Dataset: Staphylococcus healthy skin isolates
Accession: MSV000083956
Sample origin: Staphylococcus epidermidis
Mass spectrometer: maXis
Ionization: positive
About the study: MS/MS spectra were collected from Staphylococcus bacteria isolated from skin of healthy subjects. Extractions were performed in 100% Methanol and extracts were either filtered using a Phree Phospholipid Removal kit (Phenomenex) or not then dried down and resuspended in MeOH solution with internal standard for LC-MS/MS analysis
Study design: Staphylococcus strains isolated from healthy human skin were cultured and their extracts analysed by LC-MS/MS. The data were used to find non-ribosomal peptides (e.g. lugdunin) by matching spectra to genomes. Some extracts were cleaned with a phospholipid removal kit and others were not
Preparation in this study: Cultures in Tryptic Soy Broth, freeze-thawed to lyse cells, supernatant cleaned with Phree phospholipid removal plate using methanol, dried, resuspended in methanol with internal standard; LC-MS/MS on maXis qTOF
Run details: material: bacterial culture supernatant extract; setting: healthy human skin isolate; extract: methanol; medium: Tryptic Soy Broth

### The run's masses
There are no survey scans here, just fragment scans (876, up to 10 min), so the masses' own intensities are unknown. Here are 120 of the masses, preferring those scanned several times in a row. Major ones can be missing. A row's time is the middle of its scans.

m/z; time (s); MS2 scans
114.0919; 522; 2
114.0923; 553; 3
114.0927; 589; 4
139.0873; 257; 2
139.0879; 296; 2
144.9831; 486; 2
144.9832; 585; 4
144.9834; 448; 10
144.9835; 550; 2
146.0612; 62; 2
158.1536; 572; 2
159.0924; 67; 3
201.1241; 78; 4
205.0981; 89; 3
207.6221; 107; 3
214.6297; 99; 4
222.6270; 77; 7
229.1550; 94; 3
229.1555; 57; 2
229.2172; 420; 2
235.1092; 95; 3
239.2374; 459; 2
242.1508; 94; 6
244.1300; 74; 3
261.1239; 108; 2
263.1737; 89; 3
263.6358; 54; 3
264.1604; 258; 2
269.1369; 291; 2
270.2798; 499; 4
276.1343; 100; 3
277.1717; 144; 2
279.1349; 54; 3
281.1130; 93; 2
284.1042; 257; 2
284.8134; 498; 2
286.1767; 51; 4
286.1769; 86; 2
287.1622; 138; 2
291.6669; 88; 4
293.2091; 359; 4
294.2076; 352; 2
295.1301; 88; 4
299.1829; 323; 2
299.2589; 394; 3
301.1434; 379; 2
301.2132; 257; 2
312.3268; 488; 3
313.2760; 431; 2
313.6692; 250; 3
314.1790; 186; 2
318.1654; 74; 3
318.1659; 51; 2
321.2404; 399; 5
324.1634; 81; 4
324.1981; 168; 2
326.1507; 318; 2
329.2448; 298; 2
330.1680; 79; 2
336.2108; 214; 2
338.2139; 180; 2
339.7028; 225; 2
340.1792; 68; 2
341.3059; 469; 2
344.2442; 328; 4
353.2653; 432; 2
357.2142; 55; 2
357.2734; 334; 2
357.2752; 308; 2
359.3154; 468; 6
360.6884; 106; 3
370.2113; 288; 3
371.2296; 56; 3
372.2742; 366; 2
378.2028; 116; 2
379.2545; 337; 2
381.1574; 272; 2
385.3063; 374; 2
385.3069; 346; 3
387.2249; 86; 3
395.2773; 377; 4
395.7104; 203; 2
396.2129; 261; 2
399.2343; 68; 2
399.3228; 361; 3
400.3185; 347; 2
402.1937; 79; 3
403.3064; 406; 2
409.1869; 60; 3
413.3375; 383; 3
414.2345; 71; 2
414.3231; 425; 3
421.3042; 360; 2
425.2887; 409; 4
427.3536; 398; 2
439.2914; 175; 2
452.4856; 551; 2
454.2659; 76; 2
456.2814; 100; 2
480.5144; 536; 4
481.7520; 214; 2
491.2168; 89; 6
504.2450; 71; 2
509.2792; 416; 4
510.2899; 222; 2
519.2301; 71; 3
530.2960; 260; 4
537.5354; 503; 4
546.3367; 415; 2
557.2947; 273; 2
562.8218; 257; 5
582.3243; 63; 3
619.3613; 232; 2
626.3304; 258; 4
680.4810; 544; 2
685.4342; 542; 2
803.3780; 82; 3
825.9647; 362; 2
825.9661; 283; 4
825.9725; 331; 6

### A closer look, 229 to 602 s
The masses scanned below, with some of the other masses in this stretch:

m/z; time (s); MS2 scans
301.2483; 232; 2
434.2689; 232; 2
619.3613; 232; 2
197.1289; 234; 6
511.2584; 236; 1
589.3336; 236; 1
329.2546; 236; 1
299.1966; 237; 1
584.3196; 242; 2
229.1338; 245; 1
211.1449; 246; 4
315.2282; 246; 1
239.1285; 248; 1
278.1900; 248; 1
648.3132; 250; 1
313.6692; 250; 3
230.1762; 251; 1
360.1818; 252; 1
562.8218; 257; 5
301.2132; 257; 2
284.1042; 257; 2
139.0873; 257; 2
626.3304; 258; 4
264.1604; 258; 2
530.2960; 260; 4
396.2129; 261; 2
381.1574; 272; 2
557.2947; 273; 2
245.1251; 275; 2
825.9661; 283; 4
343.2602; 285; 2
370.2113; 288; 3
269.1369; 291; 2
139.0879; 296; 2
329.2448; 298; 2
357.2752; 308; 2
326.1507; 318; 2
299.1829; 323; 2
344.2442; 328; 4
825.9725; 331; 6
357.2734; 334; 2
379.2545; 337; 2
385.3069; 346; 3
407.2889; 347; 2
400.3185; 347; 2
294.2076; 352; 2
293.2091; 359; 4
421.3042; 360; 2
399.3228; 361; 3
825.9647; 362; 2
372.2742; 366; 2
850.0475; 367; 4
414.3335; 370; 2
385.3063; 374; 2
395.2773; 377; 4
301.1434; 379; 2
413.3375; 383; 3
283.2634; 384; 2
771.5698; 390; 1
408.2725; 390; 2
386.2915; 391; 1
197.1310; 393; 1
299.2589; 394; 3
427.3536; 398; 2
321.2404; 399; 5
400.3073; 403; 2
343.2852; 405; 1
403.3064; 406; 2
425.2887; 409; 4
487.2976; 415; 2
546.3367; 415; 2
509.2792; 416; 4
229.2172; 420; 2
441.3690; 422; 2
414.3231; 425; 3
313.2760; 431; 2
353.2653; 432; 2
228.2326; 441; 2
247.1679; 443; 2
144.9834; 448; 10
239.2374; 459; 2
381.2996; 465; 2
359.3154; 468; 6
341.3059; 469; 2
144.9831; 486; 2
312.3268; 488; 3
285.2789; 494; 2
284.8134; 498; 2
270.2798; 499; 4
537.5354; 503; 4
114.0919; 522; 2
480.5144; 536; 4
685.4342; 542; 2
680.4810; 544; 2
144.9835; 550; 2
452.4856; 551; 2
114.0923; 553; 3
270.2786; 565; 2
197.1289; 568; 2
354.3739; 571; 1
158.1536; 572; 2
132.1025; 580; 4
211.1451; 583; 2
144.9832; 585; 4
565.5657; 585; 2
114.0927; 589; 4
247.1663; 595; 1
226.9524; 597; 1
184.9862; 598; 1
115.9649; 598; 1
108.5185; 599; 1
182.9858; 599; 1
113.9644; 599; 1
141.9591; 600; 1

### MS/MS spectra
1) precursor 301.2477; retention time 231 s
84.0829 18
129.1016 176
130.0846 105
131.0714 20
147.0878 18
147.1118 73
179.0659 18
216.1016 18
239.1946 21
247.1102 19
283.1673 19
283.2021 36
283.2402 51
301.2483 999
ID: Likely formula C16H32N2O3 ([M+H]+, ion C16H33N2O3+). Likely class: Carboxylic acids and derivatives.
Ranked candidates for C16H32N2O3 [M+H]+: Lys-C10:0, CCCCCCCCCC(=O)NC(CCCCN)C(=O)O, p=0.13; not listed, p=0.87
Peak formulas, by exact mass: 129.1016 C6H13N2O+; 130.0846 C6H12NO2+; 131.0714 C6H11O3+; 147.1118 C6H15N2O2+; 283.2402 C16H31N2O2+ (H2O lost); 301.2483 C16H33N2O3+ (precursor)

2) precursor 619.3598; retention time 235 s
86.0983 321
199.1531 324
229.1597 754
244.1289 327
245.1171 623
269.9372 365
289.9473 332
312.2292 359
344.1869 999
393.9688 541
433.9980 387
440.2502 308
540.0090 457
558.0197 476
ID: Best ion formula, uncertain: C30H52N4NaO8+. Another ion of the same compound would help confirm this.
Peak formulas, by exact mass: 229.1597 C16H21O+; 344.1869 C20H26NO4+

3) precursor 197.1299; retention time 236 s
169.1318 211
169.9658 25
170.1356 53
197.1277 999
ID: Best ion formula, uncertain: C10H17N2O2+. A better scan would help confirm this.
Peak formulas, by exact mass: 169.1318 C9H17N2O+ (CO lost); 197.1277 C10H17N2O2+ (precursor)

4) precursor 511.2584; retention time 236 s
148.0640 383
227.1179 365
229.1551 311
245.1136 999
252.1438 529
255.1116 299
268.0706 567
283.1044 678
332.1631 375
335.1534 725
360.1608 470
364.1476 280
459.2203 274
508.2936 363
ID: Likely formula C27H34N4O6 ([M+H]+, ion C27H35N4O6+). A better scan would help confirm this.
Peak formulas, by exact mass: 227.1179 C14H15N2O+; 229.1551 C11H21N2O3+; 245.1136 C10H17N2O5+; 252.1438 C10H22NO6+; 255.1116 C15H15N2O2+; 268.0706 C14H10N3O3+; 360.1608 C23H22NO3+; 459.2203 C23H31N4O6+ (C4H4 lost)

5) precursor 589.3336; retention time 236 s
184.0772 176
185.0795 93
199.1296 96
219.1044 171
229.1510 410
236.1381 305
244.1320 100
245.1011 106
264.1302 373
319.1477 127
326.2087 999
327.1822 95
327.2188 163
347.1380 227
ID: Likely formula C29H44N6O7 ([M+H]+, ion C29H45N6O7+). A better scan would help confirm this.
Peak formulas, by exact mass: 184.0772 C12H10NO+; 199.1296 C7H15N6O+; 236.1381 C12H18N3O2+; 244.1320 C15H18NO2+; 264.1302 C8H18N5O5+; 347.1380 C16H19N4O5+

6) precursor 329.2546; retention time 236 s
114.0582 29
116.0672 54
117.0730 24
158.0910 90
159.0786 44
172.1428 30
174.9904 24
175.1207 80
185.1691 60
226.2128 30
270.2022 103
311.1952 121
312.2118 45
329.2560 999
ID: Best ion formula, uncertain: C16H33N4O3+. Likely class: Carboxylic acids and derivatives.
Ranked candidates for C16H32N4O3 [M+H]+: C10:0 N-Acyl Arginine, CCCCCCCCCC(=O)NC(CCCNC(=N)N)C(=O)O (in silico), p=0.11; not listed, p=0.89
Peak formulas, by exact mass: 158.0910 C6H12N3O2+; 172.1428 C8H18N3O+; 329.2560 C16H33N4O3+ (precursor)

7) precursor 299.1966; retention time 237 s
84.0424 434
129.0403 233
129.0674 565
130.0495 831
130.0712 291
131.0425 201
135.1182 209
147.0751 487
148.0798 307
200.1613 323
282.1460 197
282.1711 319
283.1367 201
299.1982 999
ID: Likely formula C15H26N2O4 ([M+H]+, ion C15H27N2O4+). Likely class: Carboxylic acids and derivatives.
Peak formulas, by exact mass: 84.0424 C4H6NO+; 129.0674 C5H9N2O2+; 130.0495 C5H8NO3+; 135.1182 C10H15+; 147.0751 C5H11N2O3+; 282.1711 C15H24NO4+ (NH3 lost); 299.1982 C15H27N2O4+ (precursor)

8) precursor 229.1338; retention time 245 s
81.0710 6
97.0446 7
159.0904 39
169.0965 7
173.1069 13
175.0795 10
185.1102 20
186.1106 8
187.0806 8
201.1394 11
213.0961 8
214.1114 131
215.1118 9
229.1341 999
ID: Likely formula C14H16N2O ([M+H]+, ion C14H17N2O+).
Peak formulas, by exact mass: 81.0710 C6H9+; 159.0904 C10H11N2+ (C4H6O lost); 173.1069 C11H13N2+ (C3H4O lost); 201.1394 C13H17N2+ (CO lost); 229.1341 C14H17N2O+ (precursor)

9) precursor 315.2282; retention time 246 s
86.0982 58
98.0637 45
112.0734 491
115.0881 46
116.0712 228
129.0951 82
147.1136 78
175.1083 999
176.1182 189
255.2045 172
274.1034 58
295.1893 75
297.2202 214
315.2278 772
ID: Likely formula C16H30N2O4 ([M+H]+, ion C16H31N2O4+). Likely class: Carboxylic acids and derivatives. A better scan would help confirm this.
Ranked candidates for C16H30N2O4 [M+H]+: CCCCCCCCC(=O)NC(CCCNC(C)=O)C(=O)O (in silico), p=0.06; CCCCCCCCC(=O)NCCCC(NC(C)=O)C(=O)O (in silico), p=0.04; not listed, p=0.90
Peak formulas, by exact mass: 115.0881 C5H11N2O+; 116.0712 C5H10NO2+; 147.1136 C6H15N2O2+; 175.1083 C7H15N2O3+; 255.2045 C14H27N2O2+ (C2H4O2 lost); 297.2202 C16H29N2O3+ (H2O lost); 315.2278 C16H31N2O4+ (precursor)

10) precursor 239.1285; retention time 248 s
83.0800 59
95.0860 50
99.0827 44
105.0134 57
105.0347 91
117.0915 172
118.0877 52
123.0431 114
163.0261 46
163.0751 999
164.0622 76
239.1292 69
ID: Likely formula C13H18O4 ([M+H]+, ion C13H19O4+). Likely class: Benzene and substituted derivatives. A better scan would help confirm this.
Ranked candidates for C13H18O4 [M+H]+: 1-(2-hydroxypropoxy)propan-2-yl benzoate, CC(O)COCC(C)OC(=O)c1ccccc1, p=0.29; 3-(3-hydroxypropoxy)propyl benzoate, O=C(OCCCOCCCO)c1ccccc1, p=0.10; 2-(2-hydroxypropoxy)propyl benzoate, CC(O)COC(C)COC(=O)c1ccccc1, p=0.05; 1-(1-hydroxypropan-2-yloxy)propan-2-yl benzoate, CC(CO)OCC(C)OC(=O)c1ccccc1, p=0.05; 2-(1-hydroxypropan-2-yloxy)propyl benzoate, CC(CO)OC(C)COC(=O)c1ccccc1, p=0.03; not listed, p=0.48
Peak formulas, by exact mass: 95.0860 C7H11+; 105.0347 C7H5O+; 117.0915 C6H13O2+; 123.0431 C7H7O2+; 163.0751 C10H11O2+ (C3H8O2 lost); 239.1292 C13H19O4+ (precursor)

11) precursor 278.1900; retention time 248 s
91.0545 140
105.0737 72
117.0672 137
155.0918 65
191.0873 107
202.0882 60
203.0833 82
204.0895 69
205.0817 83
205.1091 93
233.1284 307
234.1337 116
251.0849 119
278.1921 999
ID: The ion is C20H24N+.

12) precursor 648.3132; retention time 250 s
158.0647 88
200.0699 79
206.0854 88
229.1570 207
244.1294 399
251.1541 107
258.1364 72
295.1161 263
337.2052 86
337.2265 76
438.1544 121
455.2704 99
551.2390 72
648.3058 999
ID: Likely formula C31H43N7O7 ([M+Na]+, ion C31H43N7NaO7+). Another ion of the same compound would help confirm this.
Peak formulas, by exact mass: 258.1364 C13H16N5O+; 648.3058 C31H43N7NaO7+ (precursor)

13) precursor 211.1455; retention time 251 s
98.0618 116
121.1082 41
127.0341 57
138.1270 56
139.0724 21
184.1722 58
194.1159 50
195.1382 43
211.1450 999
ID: Likely formula C11H18N2O2 ([M+H]+, ion C11H19N2O2+). A better scan would help confirm this.
Ranked candidates for C11H18N2O2 [M+H]+: Cyclo(proline-leucine), CC(C)CC1NC(=O)C2CCCN2C1=O, p=0.15; not listed, p=0.85
Peak formulas, by exact mass: 98.0618 C5H8NO+; 138.1270 C9H16N+ (C2H3NO2 lost); 194.1159 C11H16NO2+ (NH3 lost); 211.1450 C11H19N2O2+ (precursor)

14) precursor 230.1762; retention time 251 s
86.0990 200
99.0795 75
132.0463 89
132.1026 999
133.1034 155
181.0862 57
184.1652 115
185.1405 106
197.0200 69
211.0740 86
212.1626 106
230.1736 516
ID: Likely formula C12H23NO3 ([M+H]+, ion C12H24NO3+). Likely class: Carboxylic acids and derivatives. A better scan would help confirm this.
Peak formulas, by exact mass: 99.0795 C6H11O+; 132.1026 C6H14NO2+ (C6H10O lost); 212.1626 C12H22NO2+ (H2O lost); 230.1736 C12H24NO3+ (precursor)

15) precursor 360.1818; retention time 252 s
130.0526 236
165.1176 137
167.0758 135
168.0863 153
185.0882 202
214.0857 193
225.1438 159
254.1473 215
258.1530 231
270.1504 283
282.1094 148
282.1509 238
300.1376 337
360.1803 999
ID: Best ion formula, uncertain: C20H26NO5+. A better scan would help confirm this.
Peak formulas, by exact mass: 168.0863 C5H14NO5+; 214.0857 C13H12NO2+; 270.1504 C17H20NO2+ (C3H6O3 lost); 282.1094 C17H16NO3+; 282.1509 C18H20NO2+ (C2H6O3 lost); 360.1803 C20H26NO5+ (precursor)

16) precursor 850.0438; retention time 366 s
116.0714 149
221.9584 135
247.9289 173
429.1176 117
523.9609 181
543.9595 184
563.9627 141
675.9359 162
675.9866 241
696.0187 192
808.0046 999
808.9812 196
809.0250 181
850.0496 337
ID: Mass differences fit C3H6 to 808.0046. Fragments with one fitting formula: 116.0714 C5H10NO2+.

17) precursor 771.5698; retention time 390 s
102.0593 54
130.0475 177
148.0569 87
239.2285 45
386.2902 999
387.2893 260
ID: Likely formula C21H39NO5 ([2M+H]+, ion C42H79N2O10+). Another ion of the same compound would help confirm this.
Peak formulas, by exact mass: 386.2902 C21H40NO5+

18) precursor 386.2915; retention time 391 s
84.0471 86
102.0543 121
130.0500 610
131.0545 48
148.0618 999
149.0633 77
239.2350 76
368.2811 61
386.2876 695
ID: Comes out with scan 17, and the two masses fit one molecule, C21H39NO5, as [2M+H]+ there and [M+H]+ here. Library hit: CCCCCCCCCCCCCCCC(=O)NC(CCC(=O)O)C(=O)O; C21H39NO5; [M+H]+. Chain isomers are possible.
Peak formulas, by exact mass: 102.0543 C4H8NO2+; 130.0500 C5H8NO3+; 148.0618 C5H10NO4+; 239.2350 C16H31O+; 386.2876 C21H40NO5+ (precursor)

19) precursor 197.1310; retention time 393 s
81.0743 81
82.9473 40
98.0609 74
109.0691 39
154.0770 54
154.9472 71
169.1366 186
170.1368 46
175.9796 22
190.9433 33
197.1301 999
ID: Best ion formula, uncertain: C15H17+. Possibly formed in the source.

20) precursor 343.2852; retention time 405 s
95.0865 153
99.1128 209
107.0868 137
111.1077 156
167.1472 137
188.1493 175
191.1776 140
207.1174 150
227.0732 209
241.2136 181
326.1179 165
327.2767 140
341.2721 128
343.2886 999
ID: Fragments with one fitting formula: 107.0868 C8H11+, 95.0865 C7H11+.

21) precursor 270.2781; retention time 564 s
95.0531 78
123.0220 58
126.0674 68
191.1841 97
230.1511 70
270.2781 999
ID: Best ion formula, uncertain: C17H36NO+. A better scan would help confirm this.

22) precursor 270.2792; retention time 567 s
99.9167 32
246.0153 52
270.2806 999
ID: Best ion formula, uncertain: C17H36NO+. A better scan would help confirm this.

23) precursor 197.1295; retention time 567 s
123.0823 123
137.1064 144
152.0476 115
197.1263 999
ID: Best ion formula, uncertain: C10H17N2O2+. A better scan would help confirm this.

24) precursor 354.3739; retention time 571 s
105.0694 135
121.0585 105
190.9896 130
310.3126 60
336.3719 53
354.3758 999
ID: Best ion formula, uncertain: C23H48NO+. A better scan would help confirm this.

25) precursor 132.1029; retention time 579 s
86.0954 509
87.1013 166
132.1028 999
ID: [M+H]+ of C6H13NO2; a weak lead is Leucine, CC(C)CC(N)C(=O)O or something close to it. Likely class: Carboxylic acids and derivatives. A better scan would help confirm this.
Peak formulas, by exact mass: 86.0954 C5H12N+ (CH2O2 lost); 132.1028 C6H14NO2+ (precursor)

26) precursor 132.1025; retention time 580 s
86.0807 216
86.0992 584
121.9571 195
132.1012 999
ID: The ion is C6H14NO2+.

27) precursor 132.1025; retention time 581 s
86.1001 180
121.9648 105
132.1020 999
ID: The ion is C6H14NO2+. A better scan would help confirm this.

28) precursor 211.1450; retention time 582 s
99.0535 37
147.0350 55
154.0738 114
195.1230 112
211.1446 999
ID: Likely formula C11H18N2O2 ([M+H]+, ion C11H19N2O2+). A better scan would help confirm this.
Ranked candidates for C11H18N2O2 [M+H]+: Cyclo(proline-leucine), CC(C)CC1NC(=O)C2CCCN2C1=O, p=0.28; not listed, p=0.72
Peak formulas, by exact mass: 99.0535 C4H7N2O+; 211.1446 C11H19N2O2+ (precursor)

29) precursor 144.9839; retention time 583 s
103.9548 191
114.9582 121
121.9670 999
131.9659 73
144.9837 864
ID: Best ion formula, uncertain: C5H2N2NaS+. Much of the strong signal is not assigned to this ion.

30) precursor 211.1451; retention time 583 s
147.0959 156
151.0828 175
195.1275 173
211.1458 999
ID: The ion is C11H19N2O2+. A better scan would help confirm this.

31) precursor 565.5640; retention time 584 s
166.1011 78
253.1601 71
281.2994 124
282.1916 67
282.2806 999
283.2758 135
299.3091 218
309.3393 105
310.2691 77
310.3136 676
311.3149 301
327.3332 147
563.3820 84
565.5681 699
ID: Likely N-[2-(hexadecanoylamino)ethyl]octadecanamide, CCCCCCCCCCCCCCCCCC(=O)NCCNC(=O)CCCCCCCCCCCCCCC or a close isomer (C36H72N2O2, [M+H]+). Likely class: Fatty Acyls.
Peak formulas, by exact mass: 282.2806 C18H36NO+; 283.2758 C17H35N2O+; 310.3136 C20H40NO+; 327.3332 C20H43N2O+; 565.5681 C36H73N2O2+ (precursor)

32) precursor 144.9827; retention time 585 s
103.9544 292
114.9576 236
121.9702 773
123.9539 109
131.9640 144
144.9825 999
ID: Best ion formula, uncertain: C5H2N2NaS+. Much of the strong signal is not assigned to this ion.

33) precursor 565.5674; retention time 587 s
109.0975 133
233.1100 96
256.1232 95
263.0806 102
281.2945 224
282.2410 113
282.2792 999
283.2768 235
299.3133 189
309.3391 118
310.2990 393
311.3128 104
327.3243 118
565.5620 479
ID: [M+H]+ of C36H72N2O2; a weak lead is N-[2-(hexadecanoylamino)ethyl]octadecanamide, CCCCCCCCCCCCCCCCCC(=O)NCCNC(=O)CCCCCCCCCCCCCCC or something close to it. A better scan would help confirm this.
Peak formulas, by exact mass: 281.2945 C18H37N2+; 282.2410 C17H32NO2+; 282.2792 C18H36NO+; 283.2768 C17H35N2O+; 327.3243 C21H43O2+; 565.5620 C36H73N2O2+ (precursor)

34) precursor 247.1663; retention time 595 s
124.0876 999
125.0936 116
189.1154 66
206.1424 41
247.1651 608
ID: Best ion formula, uncertain: C12H19N6+. A better scan would help confirm this.
Peak formulas, by exact mass: 124.0876 C6H10N3+; 189.1154 C10H13N4+ (C2H6N2 lost); 247.1651 C12H19N6+ (precursor)

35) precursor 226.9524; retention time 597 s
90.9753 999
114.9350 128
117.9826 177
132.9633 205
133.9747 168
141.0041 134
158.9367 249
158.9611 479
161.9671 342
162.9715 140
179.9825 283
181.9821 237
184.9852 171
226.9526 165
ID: Likely salt cluster ion. A better scan would help confirm this.

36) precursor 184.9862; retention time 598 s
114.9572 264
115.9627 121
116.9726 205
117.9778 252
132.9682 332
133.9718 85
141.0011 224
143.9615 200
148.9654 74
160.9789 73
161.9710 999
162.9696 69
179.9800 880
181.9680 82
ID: Likely inorganic or metal-containing ion.

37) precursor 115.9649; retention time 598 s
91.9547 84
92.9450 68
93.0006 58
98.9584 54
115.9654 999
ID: Likely inorganic or metal-containing ion. A better scan would help confirm this.

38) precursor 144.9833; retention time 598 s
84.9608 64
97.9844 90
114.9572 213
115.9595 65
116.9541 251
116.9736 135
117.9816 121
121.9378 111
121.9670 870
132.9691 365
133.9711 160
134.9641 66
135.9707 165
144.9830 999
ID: Best ion formula, uncertain: C5H2N2NaS+. A better scan would help confirm this. Much of the strong signal is not assigned to this ion.

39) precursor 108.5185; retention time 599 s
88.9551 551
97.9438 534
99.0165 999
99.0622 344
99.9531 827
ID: Likely inorganic or metal-containing ion. A better scan would help confirm this.

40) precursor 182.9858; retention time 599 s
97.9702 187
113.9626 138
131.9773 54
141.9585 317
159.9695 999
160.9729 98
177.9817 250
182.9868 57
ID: Likely inorganic or metal-containing ion.

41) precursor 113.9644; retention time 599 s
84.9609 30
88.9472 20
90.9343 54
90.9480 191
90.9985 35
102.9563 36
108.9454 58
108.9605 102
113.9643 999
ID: Reads as iron adduct ion (FeC2H4NO+). A better scan would help confirm this.

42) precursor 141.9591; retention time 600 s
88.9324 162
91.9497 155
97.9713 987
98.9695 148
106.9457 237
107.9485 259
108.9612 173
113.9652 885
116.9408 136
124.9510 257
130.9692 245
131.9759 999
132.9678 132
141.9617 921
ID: Likely inorganic or metal-containing ion. A better scan would help confirm this.

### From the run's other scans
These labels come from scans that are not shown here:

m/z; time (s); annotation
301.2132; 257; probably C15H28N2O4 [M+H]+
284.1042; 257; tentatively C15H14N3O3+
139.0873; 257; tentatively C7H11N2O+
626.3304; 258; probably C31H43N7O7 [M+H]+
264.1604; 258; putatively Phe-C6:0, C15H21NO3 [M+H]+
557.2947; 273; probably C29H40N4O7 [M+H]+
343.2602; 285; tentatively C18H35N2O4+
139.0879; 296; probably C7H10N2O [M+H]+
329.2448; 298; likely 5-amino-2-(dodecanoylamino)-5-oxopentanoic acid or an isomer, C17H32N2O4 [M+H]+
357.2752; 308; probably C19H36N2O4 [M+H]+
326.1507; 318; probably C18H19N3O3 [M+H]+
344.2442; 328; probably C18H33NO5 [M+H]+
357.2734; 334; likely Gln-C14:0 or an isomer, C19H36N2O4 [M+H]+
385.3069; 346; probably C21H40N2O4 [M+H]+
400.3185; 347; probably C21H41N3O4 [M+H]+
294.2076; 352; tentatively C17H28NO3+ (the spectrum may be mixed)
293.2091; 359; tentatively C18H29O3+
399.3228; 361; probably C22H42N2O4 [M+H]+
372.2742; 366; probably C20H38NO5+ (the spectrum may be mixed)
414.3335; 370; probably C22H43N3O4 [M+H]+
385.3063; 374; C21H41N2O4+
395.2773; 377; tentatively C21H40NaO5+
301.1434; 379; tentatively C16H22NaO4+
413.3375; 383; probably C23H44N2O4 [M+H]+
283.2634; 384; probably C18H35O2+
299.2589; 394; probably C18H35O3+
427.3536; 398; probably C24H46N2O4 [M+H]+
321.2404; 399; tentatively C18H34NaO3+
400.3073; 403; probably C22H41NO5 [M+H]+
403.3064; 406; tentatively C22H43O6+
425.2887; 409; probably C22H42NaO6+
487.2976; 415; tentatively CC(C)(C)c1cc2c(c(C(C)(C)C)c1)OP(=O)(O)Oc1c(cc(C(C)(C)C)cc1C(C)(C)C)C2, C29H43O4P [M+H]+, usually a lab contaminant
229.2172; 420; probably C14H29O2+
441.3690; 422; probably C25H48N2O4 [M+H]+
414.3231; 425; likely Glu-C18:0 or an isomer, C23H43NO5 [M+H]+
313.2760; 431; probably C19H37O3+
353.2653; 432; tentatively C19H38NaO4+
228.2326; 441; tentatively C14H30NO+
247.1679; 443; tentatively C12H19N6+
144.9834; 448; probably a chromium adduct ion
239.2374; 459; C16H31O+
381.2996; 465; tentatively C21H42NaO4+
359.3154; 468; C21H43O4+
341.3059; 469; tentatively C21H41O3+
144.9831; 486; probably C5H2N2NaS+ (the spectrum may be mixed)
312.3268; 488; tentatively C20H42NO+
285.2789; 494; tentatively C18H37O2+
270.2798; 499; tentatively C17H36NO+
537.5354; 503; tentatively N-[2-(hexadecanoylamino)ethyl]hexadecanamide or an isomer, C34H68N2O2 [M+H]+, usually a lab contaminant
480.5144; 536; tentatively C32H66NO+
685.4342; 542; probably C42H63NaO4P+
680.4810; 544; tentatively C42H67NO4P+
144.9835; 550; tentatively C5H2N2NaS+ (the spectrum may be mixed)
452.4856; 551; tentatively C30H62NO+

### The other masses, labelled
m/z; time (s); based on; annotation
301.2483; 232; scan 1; probably C16H32N2O3 [M+H]+
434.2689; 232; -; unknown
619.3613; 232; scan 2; tentatively C30H52N4NaO8+
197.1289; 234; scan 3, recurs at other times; tentatively C10H17N2O2+ (perhaps background, or a peak's tail)
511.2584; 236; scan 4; probably C27H34N4O6 [M+H]+
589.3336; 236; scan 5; probably C29H44N6O7 [M+H]+
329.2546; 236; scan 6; tentatively C16H33N4O3+
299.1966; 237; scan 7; probably C15H26N2O4 [M+H]+
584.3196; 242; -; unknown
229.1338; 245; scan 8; probably C14H16N2O [M+H]+
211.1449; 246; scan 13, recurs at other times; probably C11H18N2O2 [M+H]+ (perhaps background, or a peak's tail)
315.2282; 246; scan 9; probably C16H30N2O4 [M+H]+
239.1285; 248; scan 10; probably C13H18O4 [M+H]+
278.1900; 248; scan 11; probably C20H24N+
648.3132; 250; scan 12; probably C31H43N7O7 [M+Na]+
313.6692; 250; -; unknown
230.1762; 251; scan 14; probably C12H23NO3 [M+H]+
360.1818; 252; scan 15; tentatively C20H26NO5+
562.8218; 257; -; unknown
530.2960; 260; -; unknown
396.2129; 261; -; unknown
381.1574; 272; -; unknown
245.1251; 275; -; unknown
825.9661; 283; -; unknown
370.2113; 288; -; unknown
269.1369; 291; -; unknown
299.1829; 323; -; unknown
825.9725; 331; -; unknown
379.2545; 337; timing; probably [M+Na]+ of the molecule that gives 357.2734 (likely Gln-C14:0 or an isomer)
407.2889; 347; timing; probably [M+Na]+ of the molecule that gives 385.3069 (C21H40N2O4)
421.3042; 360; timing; probably [M+Na]+ of the molecule that gives 399.3228 (C22H42N2O4)
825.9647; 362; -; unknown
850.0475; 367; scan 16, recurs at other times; unknown (perhaps background, or a peak's tail)
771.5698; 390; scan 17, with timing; probably [2M+H]+ of the molecule that gives 386.2915 (putatively CCCCCCCCCCCCCCCC(=O)NC(CCC(=O)O)C(=O)O or an isomer)
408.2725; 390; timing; probably [M+Na]+ of the molecule that gives 386.2915 (putatively CCCCCCCCCCCCCCCC(=O)NC(CCC(=O)O)C(=O)O or an isomer)
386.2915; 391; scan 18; putatively CCCCCCCCCCCCCCCC(=O)NC(CCC(=O)O)C(=O)O or an isomer, C21H39NO5 [M+H]+
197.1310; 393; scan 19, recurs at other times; tentatively C15H17+ (perhaps background, or a peak's tail)
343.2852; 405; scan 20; unknown
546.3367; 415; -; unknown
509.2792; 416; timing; probably [M+Na]+ of the molecule that gives 487.2976 (C29H43O4P), usually a lab contaminant
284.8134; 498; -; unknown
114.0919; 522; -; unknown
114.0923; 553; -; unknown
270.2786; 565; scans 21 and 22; tentatively C17H36NO+
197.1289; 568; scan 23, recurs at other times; tentatively C10H17N2O2+ (perhaps background, or a peak's tail)
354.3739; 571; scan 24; tentatively C23H48NO+
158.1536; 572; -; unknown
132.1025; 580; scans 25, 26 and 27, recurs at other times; tentatively Leucine or an isomer, C6H13NO2 [M+H]+ (perhaps background, or a peak's tail)
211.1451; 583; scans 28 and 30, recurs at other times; probably C11H18N2O2 [M+H]+ (perhaps background, or a peak's tail)
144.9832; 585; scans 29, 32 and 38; tentatively C5H2N2NaS+ (the spectrum may be mixed)
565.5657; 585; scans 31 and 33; likely N-[2-(hexadecanoylamino)ethyl]octadecanamide or an isomer, C36H72N2O2 [M+H]+, usually a lab contaminant
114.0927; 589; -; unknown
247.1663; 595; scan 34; tentatively C12H19N6+
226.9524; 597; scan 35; probably a salt cluster ion
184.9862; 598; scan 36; probably an inorganic or metal-containing ion
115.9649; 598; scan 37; probably an inorganic or metal-containing ion
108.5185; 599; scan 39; probably an inorganic or metal-containing ion
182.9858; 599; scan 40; probably an inorganic or metal-containing ion
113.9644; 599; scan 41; probably an iron adduct ion
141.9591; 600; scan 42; probably an inorganic or metal-containing ion

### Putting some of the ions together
- At 334 s, 2 masses probably come from one molecule, likely Gln-C14:0 or an isomer (C19H36N2O4): 357.2734 [M+H]+ and 379.2545 [M+Na]+.
- At 346 s, 2 masses probably come from one molecule, C21H40N2O4: 385.3069 [M+H]+ and 407.2889 [M+Na]+.
- At 361 s, 2 masses probably come from one molecule, C22H42N2O4: 399.3228 [M+H]+ and 421.3042 [M+Na]+.
- At 391 s, 3 masses probably come from one molecule, putatively CCCCCCCCCCCCCCCC(=O)NC(CCC(=O)O)C(=O)O or an isomer (C21H39NO5): 386.2915 [M+H]+, 408.2725 [M+Na]+ and 771.5698 [2M+H]+.
- At 415 s, 2 masses probably come from one molecule, tentatively CC(C)(C)c1cc2c(c(C(C)(C)C)c1)OP(=O)(O)Oc1c(cc(C(C)(C)C)cc1C(C)(C)C)C2 (C29H43O4P), usually a lab contaminant: 487.2976 [M+H]+ and 509.2792 [M+Na]+.